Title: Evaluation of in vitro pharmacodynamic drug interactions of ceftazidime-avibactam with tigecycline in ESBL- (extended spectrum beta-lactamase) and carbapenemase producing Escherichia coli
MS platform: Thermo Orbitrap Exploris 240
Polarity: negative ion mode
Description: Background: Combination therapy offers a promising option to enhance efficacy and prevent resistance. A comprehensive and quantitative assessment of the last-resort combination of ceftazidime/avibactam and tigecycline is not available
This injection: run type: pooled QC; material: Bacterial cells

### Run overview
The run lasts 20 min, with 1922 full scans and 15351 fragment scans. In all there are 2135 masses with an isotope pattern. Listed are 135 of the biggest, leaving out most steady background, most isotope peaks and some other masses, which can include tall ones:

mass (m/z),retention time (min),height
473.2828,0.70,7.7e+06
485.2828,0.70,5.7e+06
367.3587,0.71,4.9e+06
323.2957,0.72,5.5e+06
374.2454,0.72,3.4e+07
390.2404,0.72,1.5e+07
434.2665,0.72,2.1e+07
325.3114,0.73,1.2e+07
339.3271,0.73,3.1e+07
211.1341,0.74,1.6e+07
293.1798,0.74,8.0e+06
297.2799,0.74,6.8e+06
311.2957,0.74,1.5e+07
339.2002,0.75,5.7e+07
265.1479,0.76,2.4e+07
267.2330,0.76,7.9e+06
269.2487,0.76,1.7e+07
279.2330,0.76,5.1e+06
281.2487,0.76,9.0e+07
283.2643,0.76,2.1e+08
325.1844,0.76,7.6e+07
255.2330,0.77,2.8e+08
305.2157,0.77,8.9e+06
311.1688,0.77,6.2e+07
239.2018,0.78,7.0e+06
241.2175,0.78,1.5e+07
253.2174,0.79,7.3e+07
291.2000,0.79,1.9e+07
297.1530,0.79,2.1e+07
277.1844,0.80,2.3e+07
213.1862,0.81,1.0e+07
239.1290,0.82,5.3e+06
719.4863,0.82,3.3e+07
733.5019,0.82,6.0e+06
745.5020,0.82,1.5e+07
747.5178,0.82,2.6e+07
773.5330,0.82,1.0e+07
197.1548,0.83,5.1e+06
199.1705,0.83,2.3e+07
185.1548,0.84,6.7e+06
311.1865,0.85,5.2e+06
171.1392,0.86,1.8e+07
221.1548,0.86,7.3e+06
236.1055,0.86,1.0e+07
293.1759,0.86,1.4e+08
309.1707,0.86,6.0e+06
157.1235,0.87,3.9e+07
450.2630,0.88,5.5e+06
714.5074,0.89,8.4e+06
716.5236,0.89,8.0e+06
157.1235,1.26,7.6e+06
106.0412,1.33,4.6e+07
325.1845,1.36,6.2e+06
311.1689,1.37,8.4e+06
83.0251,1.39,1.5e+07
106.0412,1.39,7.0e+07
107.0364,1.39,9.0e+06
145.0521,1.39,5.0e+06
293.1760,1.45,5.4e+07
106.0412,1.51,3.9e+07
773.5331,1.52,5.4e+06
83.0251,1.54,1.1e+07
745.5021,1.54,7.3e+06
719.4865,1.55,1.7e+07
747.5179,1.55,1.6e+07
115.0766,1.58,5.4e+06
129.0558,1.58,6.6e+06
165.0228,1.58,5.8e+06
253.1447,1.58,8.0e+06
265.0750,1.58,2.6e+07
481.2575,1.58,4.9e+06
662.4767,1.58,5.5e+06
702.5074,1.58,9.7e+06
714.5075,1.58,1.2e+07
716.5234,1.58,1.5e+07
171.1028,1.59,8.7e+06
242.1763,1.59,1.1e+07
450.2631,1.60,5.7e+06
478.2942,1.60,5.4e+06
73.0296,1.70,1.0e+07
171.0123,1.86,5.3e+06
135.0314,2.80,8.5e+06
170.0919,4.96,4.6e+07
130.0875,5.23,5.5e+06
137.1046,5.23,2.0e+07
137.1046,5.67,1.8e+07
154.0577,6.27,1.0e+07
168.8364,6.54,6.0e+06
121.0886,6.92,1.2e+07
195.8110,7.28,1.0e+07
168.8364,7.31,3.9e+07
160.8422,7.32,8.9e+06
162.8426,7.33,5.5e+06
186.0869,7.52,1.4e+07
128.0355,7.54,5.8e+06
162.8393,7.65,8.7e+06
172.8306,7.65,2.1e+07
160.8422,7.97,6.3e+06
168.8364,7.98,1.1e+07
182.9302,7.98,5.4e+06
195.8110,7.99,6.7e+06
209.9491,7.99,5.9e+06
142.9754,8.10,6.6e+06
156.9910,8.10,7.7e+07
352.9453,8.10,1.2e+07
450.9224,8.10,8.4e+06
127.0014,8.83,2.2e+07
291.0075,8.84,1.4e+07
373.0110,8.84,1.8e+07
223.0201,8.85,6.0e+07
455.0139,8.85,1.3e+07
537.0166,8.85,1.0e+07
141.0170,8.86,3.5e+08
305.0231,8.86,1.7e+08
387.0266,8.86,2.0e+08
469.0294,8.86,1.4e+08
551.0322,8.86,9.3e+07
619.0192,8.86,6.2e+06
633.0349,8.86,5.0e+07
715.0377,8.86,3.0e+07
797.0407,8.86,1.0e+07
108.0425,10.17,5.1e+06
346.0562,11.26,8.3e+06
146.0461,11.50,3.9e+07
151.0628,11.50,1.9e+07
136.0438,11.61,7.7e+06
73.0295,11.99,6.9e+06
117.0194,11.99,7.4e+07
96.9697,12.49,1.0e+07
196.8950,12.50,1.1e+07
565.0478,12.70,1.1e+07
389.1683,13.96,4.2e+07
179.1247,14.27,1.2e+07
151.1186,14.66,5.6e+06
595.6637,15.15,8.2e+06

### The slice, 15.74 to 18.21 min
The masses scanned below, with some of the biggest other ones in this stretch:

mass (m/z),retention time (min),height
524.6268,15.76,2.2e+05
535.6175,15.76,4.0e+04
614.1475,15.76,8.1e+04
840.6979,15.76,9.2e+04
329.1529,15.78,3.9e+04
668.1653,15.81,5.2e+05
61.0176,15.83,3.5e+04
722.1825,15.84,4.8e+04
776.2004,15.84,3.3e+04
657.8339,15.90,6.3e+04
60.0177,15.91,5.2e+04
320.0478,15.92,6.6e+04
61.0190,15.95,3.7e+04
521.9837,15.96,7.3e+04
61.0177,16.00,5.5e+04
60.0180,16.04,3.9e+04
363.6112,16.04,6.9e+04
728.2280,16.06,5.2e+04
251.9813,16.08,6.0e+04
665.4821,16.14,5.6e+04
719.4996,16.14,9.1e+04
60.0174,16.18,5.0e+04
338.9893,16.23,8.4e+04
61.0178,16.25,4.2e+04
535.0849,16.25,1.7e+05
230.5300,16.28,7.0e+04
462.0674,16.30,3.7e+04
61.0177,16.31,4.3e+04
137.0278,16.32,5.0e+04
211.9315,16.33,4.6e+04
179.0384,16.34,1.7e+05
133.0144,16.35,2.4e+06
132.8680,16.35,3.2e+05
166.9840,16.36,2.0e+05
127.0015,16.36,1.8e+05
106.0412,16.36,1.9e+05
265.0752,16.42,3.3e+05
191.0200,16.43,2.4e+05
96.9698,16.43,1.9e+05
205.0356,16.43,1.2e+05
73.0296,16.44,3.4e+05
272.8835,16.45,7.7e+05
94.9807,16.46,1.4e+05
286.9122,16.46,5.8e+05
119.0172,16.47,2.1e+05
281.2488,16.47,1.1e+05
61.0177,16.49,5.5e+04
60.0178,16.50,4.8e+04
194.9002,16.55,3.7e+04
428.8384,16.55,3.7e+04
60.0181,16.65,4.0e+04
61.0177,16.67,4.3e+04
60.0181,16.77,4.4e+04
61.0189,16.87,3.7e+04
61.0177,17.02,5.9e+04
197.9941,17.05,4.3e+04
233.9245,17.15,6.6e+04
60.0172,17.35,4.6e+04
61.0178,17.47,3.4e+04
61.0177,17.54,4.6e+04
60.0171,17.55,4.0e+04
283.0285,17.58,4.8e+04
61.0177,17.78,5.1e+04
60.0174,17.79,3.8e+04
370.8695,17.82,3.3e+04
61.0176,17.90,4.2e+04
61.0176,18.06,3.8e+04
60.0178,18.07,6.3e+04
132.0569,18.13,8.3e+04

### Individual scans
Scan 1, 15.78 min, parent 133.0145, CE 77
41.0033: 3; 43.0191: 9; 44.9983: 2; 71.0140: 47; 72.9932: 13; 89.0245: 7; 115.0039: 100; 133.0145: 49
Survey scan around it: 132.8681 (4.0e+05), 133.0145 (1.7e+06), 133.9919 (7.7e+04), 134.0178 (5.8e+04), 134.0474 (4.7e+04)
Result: C4H6O5, seen as [M-H]-. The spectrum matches Malic acid, O=C(O)CC(O)C(=O)O (MSI level 2).
Assigned peaks: 133.0145 = C4H5O5- (precursor) | 115.0039 = C4H3O4- (H2O lost) | 89.0245 = C3H5O3- (CO2 lost) | 72.9932 = C2HO3- (C2H4O2 lost) | 71.0140 = C3H3O2- (CH2O3 lost) | 44.9983 = CHO2- (C3H4O3 lost) | 43.0191 = C2H3O- (C2H2O4 lost) | 41.0033 = C2HO- (C2H4O4 lost)

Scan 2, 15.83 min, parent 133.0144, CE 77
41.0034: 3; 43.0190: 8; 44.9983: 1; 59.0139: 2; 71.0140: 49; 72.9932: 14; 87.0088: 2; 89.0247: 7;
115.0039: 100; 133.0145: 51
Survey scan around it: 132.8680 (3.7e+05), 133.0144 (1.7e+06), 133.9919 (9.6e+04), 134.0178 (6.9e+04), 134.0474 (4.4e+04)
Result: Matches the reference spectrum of Malic acid. Formula C4H6O5, ion [M-H]-, structure O=C(O)CC(O)C(=O)O. A positional isomer or stereoisomer could give the same spectrum.
Assigned peaks: 133.0145 = C4H5O5- (precursor) | 115.0039 = C4H3O4- (H2O lost) | 89.0247 = C3H5O3- (CO2 lost) | 87.0088 = C3H3O3- (CH2O2 lost) | 72.9932 = C2HO3- (C2H4O2 lost) | 71.0140 = C3H3O2- (CH2O3 lost) | 59.0139 = C2H3O2- acetate or sugar cross-ring ion | 44.9983 = CHO2- (C3H4O3 lost) | 43.0190 = C2H3O- (C2H2O4 lost) | 41.0034 = C2HO- (C2H4O4 lost)

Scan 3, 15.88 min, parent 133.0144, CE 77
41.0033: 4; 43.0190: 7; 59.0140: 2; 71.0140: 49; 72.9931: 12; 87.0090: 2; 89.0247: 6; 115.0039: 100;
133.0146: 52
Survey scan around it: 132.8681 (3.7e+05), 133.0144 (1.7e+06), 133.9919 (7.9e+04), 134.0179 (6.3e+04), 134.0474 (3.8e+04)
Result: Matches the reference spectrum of Malic acid. Formula C4H6O5, ion [M-H]-, structure O=C(O)CC(O)C(=O)O. Stereochemistry is not determined.
Assigned peaks: 133.0146 = C4H5O5- (precursor) | 115.0039 = C4H3O4- (H2O lost) | 89.0247 = C3H5O3- (CO2 lost) | 87.0090 = C3H3O3- (CH2O2 lost) | 72.9931 = C2HO3- (C2H4O2 lost) | 71.0140 = C3H3O2- (CH2O3 lost) | 59.0140 = C2H3O2- acetate or sugar cross-ring ion | 43.0190 = C2H3O- (C2H2O4 lost) | 41.0033 = C2HO- (C2H4O4 lost)

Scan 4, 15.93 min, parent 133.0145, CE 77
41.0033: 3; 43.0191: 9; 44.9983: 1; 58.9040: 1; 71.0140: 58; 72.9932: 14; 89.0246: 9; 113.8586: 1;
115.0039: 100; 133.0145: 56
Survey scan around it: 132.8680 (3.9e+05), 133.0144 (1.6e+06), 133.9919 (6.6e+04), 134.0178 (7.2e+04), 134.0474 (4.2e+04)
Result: C4H6O5, seen as [M-H]-. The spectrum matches Malic acid, O=C(O)CC(O)C(=O)O (MSI level 2).
Assigned peaks: 133.0145 = C4H5O5- (precursor) | 115.0039 = C4H3O4- (H2O lost) | 89.0246 = C3H5O3- (CO2 lost) | 72.9932 = C2HO3- (C2H4O2 lost) | 71.0140 = C3H3O2- (CH2O3 lost) | 44.9983 = CHO2- (C3H4O3 lost) | 43.0191 = C2H3O- (C2H2O4 lost) | 41.0033 = C2HO- (C2H4O4 lost)

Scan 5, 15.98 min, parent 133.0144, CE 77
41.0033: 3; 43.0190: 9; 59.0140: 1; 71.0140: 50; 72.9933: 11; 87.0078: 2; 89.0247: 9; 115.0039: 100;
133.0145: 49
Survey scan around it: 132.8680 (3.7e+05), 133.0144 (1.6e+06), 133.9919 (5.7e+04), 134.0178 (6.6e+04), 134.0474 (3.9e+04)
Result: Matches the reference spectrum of Malic acid. Formula C4H6O5, ion [M-H]-, structure O=C(O)CC(O)C(=O)O. (Organic acids and derivatives > Hydroxy acids and derivatives).
Assigned peaks: 133.0145 = C4H5O5- (precursor) | 115.0039 = C4H3O4- (H2O lost) | 89.0247 = C3H5O3- (CO2 lost) | 72.9933 = C2HO3- (C2H4O2 lost) | 71.0140 = C3H3O2- (CH2O3 lost) | 59.0140 = C2H3O2- acetate or sugar cross-ring ion | 43.0190 = C2H3O- (C2H2O4 lost) | 41.0033 = C2HO- (C2H4O4 lost)

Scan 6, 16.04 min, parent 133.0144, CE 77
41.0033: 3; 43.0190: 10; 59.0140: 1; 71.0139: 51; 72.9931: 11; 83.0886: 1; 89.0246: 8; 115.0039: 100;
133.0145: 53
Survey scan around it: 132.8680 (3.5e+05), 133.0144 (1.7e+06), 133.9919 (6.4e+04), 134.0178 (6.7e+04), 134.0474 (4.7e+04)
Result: C4H6O5, seen as [M-H]-. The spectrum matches Malic acid, O=C(O)CC(O)C(=O)O (MSI level 2). Isomers are not excluded. Compound class: Hydroxy acids and derivatives.
Assigned peaks: 133.0145 = C4H5O5- (precursor) | 115.0039 = C4H3O4- (H2O lost) | 89.0246 = C3H5O3- (CO2 lost) | 72.9931 = C2HO3- (C2H4O2 lost) | 71.0139 = C3H3O2- (CH2O3 lost) | 59.0140 = C2H3O2- acetate or sugar cross-ring ion | 43.0190 = C2H3O- (C2H2O4 lost) | 41.0033 = C2HO- (C2H4O4 lost)

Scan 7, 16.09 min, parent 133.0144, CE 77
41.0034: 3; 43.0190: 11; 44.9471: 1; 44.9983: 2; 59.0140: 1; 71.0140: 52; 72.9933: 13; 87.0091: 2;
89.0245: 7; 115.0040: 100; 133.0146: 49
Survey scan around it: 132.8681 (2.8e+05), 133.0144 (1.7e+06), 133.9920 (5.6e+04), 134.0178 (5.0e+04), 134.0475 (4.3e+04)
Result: [M-H]- of Malic acid (C4H6O5); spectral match. O=C(O)CC(O)C(=O)O Regioisomers cannot be ruled out by MS2.
Assigned peaks: 133.0146 = C4H5O5- (precursor) | 115.0040 = C4H3O4- (H2O lost) | 89.0245 = C3H5O3- (CO2 lost) | 87.0091 = C3H3O3- (CH2O2 lost) | 72.9933 = C2HO3- (C2H4O2 lost) | 71.0140 = C3H3O2- (CH2O3 lost) | 59.0140 = C2H3O2- acetate or sugar cross-ring ion | 44.9983 = CHO2- (C3H4O3 lost) | 43.0190 = C2H3O- (C2H2O4 lost) | 41.0034 = C2HO- (C2H4O4 lost)

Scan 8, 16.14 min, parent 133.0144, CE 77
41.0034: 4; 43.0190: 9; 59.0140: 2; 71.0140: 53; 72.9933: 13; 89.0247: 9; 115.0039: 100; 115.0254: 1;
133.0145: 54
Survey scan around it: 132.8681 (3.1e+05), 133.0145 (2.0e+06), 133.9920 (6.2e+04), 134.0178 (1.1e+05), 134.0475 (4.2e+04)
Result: Malic acid, C4H6O5, [M-H]-, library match (level 2). SMILES O=C(O)CC(O)C(=O)O. (Hydroxy acids and derivatives).
Assigned peaks: 133.0145 = C4H5O5- (precursor) | 115.0039 = C4H3O4- (H2O lost) | 89.0247 = C3H5O3- (CO2 lost) | 72.9933 = C2HO3- (C2H4O2 lost) | 71.0140 = C3H3O2- (CH2O3 lost) | 59.0140 = C2H3O2- acetate or sugar cross-ring ion | 43.0190 = C2H3O- (C2H2O4 lost) | 41.0034 = C2HO- (C2H4O4 lost)

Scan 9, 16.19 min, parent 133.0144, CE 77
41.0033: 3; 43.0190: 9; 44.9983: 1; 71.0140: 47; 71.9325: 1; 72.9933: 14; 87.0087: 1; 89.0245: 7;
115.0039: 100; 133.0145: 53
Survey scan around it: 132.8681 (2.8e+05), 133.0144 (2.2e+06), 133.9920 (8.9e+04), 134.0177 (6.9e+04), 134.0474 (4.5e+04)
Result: Level 2: Malic acid | C4H6O5 | [M-H]- | O=C(O)CC(O)C(=O)O.
Assigned peaks: 133.0145 = C4H5O5- (precursor) | 115.0039 = C4H3O4- (H2O lost) | 89.0245 = C3H5O3- (CO2 lost) | 87.0087 = C3H3O3- (CH2O2 lost) | 72.9933 = C2HO3- (C2H4O2 lost) | 71.0140 = C3H3O2- (CH2O3 lost) | 44.9983 = CHO2- (C3H4O3 lost) | 43.0190 = C2H3O- (C2H2O4 lost) | 41.0033 = C2HO- (C2H4O4 lost)

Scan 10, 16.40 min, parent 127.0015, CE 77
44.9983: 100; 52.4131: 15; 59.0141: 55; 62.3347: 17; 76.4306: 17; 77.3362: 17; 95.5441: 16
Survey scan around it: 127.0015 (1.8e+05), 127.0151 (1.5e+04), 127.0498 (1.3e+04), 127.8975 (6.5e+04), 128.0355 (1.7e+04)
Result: Probably not a sample metabolite as such: salt cluster ion, C3H4O4Na-.

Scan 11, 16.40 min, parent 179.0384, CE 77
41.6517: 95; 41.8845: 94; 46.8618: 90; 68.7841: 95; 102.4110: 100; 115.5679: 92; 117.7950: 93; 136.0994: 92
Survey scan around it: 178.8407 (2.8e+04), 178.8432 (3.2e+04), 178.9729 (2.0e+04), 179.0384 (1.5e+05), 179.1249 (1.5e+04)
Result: Ion formula probably C6H11O4S-. This scan alone may not settle the call. Some main peaks are unassigned, so the spectrum may be mixed.

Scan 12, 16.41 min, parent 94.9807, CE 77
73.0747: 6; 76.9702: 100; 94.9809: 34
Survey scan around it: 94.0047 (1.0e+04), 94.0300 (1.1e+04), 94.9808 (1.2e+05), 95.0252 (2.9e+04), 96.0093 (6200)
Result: Composition CH3O3S-; not identified further. This scan alone may not settle the call.
Assigned peaks: 94.9809 = CH3O3S- (precursor) | 76.9702 = CHO2S- (H2O lost)
Ranked candidates for CH4O3S [M-H]-: 0.26 Methanesulfonic acid, CS(=O)(=O)O | 0.04 C=S(=O)(O)O | 0.70 none of these

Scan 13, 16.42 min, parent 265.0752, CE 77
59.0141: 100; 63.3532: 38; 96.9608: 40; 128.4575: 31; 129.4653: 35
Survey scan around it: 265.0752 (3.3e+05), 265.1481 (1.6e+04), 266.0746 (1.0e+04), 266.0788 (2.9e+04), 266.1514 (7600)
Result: Ion formula probably C10H17O6S-. This scan alone may not settle the call.
Assigned peaks: 96.9608 = HO4S- | 59.0141 = C2H3O2-

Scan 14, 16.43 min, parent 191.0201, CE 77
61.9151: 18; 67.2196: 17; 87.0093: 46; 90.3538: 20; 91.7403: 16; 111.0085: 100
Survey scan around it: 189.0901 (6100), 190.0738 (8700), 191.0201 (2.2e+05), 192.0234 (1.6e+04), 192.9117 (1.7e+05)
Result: [M-H]- of C6H8O7; a weak lead is Citric acid, O=C(O)CC(O)(CC(=O)O)C(=O)O or something close to it.
Assigned peaks: 111.0085 = C5H3O3- (CH4O4 lost) | 87.0093 = C3H3O3-
Ranked candidates for C6H8O7 [M-H]-: 0.36 Citric acid, O=C(O)CC(O)(CC(=O)O)C(=O)O | 0.13 Glucaro-1,4-lactone, O=C1OC(C(O)C(=O)O)C(O)C1O | 0.06 4,5-dehydro-glucuronic acid, O=C(O)C1=C(O)C(O)C(O)C(O)O1 | 0.45 none of these

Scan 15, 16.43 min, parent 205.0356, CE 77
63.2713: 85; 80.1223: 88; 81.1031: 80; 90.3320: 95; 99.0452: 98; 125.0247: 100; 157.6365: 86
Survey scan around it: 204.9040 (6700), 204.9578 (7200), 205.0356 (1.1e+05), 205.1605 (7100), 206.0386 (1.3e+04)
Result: Ion C7H9O7-, likely [M-H]- of C7H10O7; structure open. Some main peaks are unassigned, so the spectrum may be mixed.

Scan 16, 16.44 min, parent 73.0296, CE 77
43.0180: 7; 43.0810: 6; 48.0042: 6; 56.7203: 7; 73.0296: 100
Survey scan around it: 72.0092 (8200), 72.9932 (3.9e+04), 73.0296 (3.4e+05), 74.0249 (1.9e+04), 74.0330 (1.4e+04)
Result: Composition C3H5O2-; not identified further. May be an in-source fragment.

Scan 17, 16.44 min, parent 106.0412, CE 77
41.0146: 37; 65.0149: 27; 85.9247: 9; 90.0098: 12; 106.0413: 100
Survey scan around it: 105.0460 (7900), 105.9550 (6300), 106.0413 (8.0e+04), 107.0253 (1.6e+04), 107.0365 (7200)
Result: Ion C5H4N3-, likely [M-H]- of C5H5N3; structure open.
Assigned peaks: 106.0413 = C5H4N3- (precursor) | 90.0098 = C4N3- (CH4 lost) | 65.0149 = C3HN2- (C2H3N lost)

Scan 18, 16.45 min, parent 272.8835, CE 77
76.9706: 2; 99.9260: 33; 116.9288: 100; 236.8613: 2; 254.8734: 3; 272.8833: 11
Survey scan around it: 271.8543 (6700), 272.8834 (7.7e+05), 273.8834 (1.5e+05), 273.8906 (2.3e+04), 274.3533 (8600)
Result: Reads as inorganic or metal-containing ion. This scan alone may not settle the call.

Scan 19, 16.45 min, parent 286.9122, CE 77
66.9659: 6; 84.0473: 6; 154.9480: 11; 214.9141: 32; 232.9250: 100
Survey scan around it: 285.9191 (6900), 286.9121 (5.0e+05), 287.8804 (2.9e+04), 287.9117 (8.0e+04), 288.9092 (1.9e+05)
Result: Reads as inorganic or metal-containing ion. This scan alone may not settle the call.

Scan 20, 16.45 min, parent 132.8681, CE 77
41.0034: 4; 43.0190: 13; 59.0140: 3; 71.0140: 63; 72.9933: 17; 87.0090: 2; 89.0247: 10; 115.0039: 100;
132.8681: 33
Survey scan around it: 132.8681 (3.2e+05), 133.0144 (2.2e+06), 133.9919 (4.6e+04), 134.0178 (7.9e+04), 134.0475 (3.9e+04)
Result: No formula scored well. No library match. The spectrum may be mixed.

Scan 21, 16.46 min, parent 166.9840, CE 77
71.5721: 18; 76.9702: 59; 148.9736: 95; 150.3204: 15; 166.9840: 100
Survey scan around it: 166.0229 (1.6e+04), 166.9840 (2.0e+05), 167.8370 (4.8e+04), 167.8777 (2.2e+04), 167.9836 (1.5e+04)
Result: Reads as inorganic or metal-containing ion.

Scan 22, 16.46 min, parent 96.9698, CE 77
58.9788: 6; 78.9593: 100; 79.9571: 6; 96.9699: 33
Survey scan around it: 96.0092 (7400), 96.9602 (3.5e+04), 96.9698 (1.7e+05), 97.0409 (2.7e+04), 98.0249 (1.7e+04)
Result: Ion formula probably CH2ClO3-. This scan alone may not settle the call.
Assigned peaks: 96.9699 = CH2ClO3- (precursor) | 78.9593 = CClO2- (H2O lost)
Ranked candidates for CH3ClO3 [M-H]-: 0.30 chloromethanetriol, OC(O)(O)Cl | 0.70 none of these

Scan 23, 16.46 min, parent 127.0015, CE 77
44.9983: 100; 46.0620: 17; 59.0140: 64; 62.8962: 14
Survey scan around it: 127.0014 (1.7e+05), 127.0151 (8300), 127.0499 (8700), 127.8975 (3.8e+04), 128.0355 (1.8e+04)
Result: Probably not a sample metabolite as such: salt cluster ion, C3H4O4Na-. This scan alone may not settle the call.

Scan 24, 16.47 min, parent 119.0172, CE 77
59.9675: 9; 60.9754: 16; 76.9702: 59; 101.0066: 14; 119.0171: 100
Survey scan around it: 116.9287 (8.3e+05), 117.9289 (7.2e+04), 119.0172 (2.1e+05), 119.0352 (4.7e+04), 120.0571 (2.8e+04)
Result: Ion formula probably C4H7O2S-. Likely class: Sulfonyls.
Assigned peaks: 119.0171 = C4H7O2S- (precursor) | 101.0066 = C4H5OS- (H2O lost) | 76.9702 = CHO2S- (C3H6 lost) | 60.9754 = CHOS- (C3H6O lost)

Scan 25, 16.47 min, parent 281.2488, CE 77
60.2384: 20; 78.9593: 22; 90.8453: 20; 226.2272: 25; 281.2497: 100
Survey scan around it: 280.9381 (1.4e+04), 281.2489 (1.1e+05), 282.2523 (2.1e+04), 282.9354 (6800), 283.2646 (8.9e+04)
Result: Composition C18H33O2-; not identified further. This scan alone may not settle the call.

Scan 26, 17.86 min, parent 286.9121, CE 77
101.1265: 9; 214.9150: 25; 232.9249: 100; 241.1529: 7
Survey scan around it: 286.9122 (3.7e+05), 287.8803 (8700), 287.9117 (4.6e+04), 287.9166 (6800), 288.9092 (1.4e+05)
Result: Reads as inorganic or metal-containing ion.

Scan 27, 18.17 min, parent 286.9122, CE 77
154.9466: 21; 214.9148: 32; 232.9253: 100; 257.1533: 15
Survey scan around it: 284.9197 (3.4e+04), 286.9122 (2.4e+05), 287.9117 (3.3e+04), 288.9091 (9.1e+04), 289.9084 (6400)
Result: Reads as inorganic or metal-containing ion. This scan alone may not settle the call.

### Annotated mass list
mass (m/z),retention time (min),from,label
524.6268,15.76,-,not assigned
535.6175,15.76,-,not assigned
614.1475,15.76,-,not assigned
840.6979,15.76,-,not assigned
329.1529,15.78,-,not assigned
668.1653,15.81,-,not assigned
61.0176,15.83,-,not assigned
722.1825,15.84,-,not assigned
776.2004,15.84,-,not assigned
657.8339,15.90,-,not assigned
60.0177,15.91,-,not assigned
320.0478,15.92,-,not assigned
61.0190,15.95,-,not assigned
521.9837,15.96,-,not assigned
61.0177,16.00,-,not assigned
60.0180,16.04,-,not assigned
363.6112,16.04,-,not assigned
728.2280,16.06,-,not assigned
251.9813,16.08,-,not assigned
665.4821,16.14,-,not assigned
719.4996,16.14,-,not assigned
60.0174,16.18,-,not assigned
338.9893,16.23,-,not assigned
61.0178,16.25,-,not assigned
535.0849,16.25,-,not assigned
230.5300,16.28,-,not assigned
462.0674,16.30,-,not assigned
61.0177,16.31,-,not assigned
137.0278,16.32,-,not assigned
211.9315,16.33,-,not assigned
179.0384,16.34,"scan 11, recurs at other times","tentatively C6H11O4S- (the spectrum may be mixed) (perhaps background, or a peak's tail)"
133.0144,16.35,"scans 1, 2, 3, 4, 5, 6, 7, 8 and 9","putatively Malic acid, C4H6O5 [M-H]-"
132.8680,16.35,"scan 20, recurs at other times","not assigned (perhaps background, or a peak's tail)"
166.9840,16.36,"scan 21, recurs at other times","probably an inorganic or metal-containing ion (perhaps background, or a peak's tail)"
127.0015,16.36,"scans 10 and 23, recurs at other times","probably a salt cluster ion (perhaps background, or a peak's tail)"
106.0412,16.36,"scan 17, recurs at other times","probably C5H5N3 [M-H]- (perhaps background, or a peak's tail)"
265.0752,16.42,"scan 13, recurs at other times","tentatively C10H17O6S- (perhaps background, or a peak's tail)"
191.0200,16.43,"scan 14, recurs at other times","tentatively Citric acid or an isomer, C6H8O7 [M-H]- (perhaps background, or a peak's tail)"
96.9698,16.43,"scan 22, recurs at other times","tentatively CH2ClO3- (perhaps background, or a peak's tail)"
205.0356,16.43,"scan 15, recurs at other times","probably C7H10O7 [M-H]- (the spectrum may be mixed) (perhaps background, or a peak's tail)"
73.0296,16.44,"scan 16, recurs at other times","probably C3H5O2- (perhaps background, or a peak's tail)"
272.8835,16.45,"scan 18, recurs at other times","probably an inorganic or metal-containing ion (perhaps background, or a peak's tail)"
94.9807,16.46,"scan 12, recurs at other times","probably CH3O3S- (perhaps background, or a peak's tail)"
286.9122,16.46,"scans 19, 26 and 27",probably an inorganic or metal-containing ion
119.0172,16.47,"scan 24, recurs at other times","tentatively C4H7O2S- (perhaps background, or a peak's tail)"
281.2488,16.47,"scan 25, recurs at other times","probably C18H33O2- (perhaps background, or a peak's tail)"
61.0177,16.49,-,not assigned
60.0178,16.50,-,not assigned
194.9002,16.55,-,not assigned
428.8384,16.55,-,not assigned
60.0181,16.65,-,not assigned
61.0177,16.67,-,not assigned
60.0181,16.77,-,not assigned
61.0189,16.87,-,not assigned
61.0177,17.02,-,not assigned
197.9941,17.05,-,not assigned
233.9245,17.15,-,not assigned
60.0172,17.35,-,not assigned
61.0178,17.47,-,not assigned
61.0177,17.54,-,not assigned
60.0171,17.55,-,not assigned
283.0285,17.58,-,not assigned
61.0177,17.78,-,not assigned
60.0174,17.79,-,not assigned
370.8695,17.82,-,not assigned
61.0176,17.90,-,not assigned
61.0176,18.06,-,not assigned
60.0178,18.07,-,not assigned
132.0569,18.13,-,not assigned